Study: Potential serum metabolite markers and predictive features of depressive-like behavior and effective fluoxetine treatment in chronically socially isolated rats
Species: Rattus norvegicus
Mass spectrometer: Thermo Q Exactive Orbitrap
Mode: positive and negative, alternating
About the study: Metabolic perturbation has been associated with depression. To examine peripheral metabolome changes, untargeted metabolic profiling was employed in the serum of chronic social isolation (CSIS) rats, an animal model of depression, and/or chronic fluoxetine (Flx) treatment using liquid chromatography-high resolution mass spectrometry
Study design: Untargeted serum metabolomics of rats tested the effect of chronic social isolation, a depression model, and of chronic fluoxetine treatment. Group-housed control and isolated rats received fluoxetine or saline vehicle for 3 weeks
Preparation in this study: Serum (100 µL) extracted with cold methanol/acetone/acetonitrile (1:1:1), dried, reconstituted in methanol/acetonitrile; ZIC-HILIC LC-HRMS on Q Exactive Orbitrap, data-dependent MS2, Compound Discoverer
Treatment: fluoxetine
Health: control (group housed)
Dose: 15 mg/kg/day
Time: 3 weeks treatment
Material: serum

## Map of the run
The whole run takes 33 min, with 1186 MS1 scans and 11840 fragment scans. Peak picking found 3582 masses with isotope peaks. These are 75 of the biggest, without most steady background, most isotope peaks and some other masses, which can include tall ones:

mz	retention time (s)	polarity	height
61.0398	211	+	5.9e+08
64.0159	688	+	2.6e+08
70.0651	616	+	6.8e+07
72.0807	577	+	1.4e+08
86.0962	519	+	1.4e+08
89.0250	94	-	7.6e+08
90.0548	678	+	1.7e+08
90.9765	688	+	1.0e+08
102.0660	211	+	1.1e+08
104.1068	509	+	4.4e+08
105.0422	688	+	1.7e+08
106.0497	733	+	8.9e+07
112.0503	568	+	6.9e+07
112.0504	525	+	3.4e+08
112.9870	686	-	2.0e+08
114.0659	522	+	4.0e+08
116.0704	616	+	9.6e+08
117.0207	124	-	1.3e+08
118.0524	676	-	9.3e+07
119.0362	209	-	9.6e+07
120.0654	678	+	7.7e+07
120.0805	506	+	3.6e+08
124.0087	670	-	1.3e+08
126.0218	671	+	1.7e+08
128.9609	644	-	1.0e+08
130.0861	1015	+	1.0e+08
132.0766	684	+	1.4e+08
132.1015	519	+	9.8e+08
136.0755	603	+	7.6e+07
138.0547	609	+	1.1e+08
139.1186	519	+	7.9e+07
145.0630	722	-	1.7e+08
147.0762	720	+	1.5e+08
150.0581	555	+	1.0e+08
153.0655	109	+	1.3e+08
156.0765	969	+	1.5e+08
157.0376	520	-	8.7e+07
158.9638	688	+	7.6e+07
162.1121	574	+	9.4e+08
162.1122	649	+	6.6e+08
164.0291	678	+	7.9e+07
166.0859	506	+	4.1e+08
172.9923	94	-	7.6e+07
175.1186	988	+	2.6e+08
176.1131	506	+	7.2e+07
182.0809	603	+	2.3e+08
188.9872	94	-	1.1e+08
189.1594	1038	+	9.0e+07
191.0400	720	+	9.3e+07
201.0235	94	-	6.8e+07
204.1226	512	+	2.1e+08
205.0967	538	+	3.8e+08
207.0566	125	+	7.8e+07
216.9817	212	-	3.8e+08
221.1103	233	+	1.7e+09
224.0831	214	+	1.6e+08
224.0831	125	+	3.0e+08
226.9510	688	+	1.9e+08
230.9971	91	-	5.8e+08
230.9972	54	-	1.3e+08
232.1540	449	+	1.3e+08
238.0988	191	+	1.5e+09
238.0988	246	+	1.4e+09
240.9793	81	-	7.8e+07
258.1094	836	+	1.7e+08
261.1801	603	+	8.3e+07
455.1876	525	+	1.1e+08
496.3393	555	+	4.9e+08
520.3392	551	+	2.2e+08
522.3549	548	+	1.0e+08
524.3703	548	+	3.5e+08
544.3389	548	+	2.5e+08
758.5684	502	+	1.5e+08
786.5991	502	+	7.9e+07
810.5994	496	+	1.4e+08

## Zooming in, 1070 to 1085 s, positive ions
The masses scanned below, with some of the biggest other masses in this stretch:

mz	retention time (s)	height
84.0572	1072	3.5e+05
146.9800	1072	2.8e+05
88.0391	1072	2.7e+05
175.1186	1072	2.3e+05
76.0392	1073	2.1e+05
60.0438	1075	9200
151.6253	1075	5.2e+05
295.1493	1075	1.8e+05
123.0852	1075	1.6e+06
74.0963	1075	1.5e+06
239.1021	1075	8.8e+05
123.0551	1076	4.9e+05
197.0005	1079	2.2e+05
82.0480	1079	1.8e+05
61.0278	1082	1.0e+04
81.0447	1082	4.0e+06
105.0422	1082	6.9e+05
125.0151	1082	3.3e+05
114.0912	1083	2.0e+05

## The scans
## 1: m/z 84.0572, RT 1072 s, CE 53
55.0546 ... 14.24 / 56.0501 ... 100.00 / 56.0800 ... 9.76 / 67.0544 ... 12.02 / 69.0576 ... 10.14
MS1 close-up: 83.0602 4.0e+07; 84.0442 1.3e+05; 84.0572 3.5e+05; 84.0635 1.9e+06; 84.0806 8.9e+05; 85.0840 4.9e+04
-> Not annotated. The spectrum may be mixed.

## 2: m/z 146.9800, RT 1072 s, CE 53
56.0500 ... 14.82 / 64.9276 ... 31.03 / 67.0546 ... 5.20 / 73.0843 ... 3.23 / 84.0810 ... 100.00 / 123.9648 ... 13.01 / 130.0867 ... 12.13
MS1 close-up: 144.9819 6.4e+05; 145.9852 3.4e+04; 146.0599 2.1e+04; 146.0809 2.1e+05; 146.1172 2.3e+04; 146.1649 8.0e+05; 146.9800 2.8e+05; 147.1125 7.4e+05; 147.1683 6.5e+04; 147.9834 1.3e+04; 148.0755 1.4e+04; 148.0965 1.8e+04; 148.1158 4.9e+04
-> No annotation. The spectrum may be mixed.

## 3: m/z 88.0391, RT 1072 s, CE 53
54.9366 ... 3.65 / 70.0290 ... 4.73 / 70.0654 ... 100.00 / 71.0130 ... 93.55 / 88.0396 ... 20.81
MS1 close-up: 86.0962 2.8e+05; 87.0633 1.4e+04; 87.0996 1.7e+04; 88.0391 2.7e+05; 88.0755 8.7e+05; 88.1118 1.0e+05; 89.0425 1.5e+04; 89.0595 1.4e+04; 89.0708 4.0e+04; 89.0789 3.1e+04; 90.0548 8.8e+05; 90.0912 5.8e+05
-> Composition C3H6NO2+; not identified further. The spectrum may be mixed.

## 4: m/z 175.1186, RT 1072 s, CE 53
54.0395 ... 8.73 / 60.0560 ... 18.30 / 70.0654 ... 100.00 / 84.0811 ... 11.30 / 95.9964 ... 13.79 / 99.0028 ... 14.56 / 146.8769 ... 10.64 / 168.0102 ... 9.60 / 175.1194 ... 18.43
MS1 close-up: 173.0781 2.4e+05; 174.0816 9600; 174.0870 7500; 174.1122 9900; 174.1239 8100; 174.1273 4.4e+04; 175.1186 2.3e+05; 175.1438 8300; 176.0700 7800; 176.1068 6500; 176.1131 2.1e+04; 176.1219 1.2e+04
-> Tentatively Arginine, NC(N)=NCCCC(N)C(=O)O (C6H14N4O2, [M+H]+). (p = 0.56). Class: Carboxylic acids and derivatives.
Structure candidates for C6H14N4O2 [M+H]+, most likely first: Arginine, NC(N)=NCCCC(N)C(=O)O, p=56% | other, p=44%
Annotated peaks: 175.1194 C6H15N4O2+ precursor | 84.0811 C5H10N+ loss of CH5N3O2 | 70.0654 C4H8N+

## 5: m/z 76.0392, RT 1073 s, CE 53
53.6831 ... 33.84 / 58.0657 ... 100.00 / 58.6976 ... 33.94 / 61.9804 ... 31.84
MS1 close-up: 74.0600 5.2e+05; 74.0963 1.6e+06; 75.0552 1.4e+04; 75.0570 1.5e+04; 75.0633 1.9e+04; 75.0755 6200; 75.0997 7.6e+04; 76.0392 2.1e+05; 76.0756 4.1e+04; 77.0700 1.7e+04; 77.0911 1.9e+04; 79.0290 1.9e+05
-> Composition C2H6NO2+; not identified further. A better scan would help confirm this. Much of the strong signal is not assigned to this ion.

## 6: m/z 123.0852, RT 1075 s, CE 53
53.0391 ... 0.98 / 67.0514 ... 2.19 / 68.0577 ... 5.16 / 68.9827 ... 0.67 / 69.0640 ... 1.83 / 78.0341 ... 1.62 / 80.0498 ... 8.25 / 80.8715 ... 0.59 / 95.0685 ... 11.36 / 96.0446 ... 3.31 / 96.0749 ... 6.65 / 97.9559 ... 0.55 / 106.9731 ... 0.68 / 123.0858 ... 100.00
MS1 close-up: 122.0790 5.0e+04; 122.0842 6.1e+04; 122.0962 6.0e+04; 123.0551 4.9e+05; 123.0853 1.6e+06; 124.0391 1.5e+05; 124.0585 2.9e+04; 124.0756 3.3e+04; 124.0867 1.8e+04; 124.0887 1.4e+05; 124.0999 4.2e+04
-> Mass differences fit HCN to 96.0749.

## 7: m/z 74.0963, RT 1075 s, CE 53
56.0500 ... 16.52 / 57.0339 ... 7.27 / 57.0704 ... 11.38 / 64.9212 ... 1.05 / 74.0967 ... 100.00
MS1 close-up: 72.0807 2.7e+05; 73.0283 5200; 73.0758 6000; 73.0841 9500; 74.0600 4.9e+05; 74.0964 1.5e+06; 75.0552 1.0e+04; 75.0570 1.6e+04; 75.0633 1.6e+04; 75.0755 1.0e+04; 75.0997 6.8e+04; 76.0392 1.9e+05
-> Tentative composition C4H12N+.

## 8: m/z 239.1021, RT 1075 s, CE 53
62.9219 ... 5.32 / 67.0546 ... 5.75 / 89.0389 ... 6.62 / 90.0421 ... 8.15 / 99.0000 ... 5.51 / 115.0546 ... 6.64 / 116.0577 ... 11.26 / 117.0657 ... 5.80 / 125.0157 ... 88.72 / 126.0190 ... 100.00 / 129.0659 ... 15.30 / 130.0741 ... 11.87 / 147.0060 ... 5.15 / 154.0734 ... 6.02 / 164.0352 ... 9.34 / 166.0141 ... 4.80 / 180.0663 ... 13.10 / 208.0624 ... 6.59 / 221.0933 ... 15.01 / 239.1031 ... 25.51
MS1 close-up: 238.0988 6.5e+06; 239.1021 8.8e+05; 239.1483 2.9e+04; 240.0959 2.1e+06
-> Composition C13H17ClNO+; not identified further. The selected precursor is its M+1 isotope peak.

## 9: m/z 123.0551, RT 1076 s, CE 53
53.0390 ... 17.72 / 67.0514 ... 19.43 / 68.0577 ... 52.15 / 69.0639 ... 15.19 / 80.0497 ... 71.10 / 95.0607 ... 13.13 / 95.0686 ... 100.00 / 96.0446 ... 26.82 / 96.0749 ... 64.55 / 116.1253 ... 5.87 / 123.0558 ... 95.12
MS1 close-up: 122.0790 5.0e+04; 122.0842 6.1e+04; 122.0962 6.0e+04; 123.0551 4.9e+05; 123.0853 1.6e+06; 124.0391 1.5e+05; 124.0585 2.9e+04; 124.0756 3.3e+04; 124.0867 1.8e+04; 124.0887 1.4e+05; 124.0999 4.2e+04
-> Composition C6H7N2O+; not identified further. The spectrum may be mixed.

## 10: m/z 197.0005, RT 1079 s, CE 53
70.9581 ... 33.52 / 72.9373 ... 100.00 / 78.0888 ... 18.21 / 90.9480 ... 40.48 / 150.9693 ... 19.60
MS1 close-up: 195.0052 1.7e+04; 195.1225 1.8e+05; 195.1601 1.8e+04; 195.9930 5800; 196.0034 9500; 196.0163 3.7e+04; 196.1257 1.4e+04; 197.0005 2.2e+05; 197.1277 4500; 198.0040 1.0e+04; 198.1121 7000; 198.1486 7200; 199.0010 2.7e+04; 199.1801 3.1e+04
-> Likely inorganic or metal-containing ion. (p = 0.80)

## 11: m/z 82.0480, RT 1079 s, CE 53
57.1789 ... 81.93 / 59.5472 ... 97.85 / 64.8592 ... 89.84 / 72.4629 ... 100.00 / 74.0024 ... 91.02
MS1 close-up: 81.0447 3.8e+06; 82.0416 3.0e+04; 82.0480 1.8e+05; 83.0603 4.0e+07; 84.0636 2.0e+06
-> Composition C4H5N2+; not identified further. The selected precursor is its M+1 isotope peak.

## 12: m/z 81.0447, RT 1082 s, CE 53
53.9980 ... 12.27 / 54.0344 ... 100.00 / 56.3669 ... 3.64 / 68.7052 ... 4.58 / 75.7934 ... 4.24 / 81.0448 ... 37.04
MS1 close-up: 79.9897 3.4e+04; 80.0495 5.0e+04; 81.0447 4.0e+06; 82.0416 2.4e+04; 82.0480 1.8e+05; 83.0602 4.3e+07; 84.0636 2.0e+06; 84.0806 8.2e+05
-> Likely formula C4H4N2 ([M+H]+, ion C4H5N2+). (p = 0.88).
Structure candidates for C4H4N2 [M+H]+, most likely first: Pyrimidine, c1cncnc1, p=29% | Pyridazine, c1ccnnc1, p=7% | Pyrazine, c1cnccn1, p=7% | other, p=57%
Annotated peaks: 81.0448 C4H5N2+ precursor | 54.0344 C3H4N+ loss of HCN

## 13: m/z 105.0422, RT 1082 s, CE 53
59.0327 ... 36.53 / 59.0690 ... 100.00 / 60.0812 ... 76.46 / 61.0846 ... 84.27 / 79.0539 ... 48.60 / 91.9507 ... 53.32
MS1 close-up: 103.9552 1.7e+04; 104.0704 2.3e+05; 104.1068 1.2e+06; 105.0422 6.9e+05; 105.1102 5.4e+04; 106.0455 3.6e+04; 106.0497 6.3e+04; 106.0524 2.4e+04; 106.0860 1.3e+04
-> Tentative composition C4H6N2Na+. This ion alone may not settle the call. Much of the strong signal is not assigned to this ion.

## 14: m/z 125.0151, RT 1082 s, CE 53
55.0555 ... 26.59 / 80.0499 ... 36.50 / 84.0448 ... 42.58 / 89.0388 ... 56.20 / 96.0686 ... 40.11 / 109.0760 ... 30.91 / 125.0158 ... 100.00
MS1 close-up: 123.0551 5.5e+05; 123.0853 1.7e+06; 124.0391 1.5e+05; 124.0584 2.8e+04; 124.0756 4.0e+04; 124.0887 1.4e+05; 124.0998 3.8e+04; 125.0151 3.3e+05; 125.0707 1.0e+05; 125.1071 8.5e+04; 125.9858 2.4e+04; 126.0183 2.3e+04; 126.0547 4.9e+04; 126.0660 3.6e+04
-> Composition C7H6Cl+; not identified further. A better scan would help confirm this.

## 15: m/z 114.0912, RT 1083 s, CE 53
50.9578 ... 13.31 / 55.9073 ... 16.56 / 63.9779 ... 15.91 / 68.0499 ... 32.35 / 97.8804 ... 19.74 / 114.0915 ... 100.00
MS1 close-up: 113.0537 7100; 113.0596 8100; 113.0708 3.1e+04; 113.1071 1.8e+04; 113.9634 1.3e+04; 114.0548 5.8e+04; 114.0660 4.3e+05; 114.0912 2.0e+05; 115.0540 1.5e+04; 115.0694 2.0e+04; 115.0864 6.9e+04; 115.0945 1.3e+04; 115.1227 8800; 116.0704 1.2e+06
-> Composition C6H12NO+; not identified further. The spectrum may be mixed.

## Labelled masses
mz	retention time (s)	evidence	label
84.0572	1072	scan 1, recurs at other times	unassigned (perhaps background, or a peak's tail)
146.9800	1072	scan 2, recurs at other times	unassigned (perhaps background, or a peak's tail)
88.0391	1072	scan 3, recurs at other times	probably C3H6NO2+ (the spectrum may be mixed) (perhaps background, or a peak's tail)
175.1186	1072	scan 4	tentatively Arginine, C6H14N4O2 [M+H]+
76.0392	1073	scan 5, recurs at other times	probably C2H6NO2+ (the spectrum may be mixed) (perhaps background, or a peak's tail)
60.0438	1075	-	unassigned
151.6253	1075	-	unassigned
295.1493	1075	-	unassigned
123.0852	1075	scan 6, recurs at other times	unassigned (perhaps background, or a peak's tail)
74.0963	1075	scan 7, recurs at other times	tentatively C4H12N+ (perhaps background, or a peak's tail)
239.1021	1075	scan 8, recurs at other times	perhaps an isotope peak of C13H17ClNO+ (perhaps background, or a peak's tail)
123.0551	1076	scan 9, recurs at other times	probably C6H7N2O+ (the spectrum may be mixed) (perhaps background, or a peak's tail)
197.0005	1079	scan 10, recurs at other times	probably an inorganic or metal-containing ion (perhaps background, or a peak's tail)
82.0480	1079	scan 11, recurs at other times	perhaps an isotope peak of C4H5N2+ (perhaps background, or a peak's tail)
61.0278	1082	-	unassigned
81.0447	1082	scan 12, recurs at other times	probably C4H4N2 [M+H]+ (perhaps background, or a peak's tail)
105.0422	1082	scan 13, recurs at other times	tentatively C4H6N2Na+ (the spectrum may be mixed) (perhaps background, or a peak's tail)
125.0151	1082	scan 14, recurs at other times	probably C7H6Cl+ (perhaps background, or a peak's tail)
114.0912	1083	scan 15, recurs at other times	probably C6H12NO+ (the spectrum may be mixed) (perhaps background, or a peak's tail)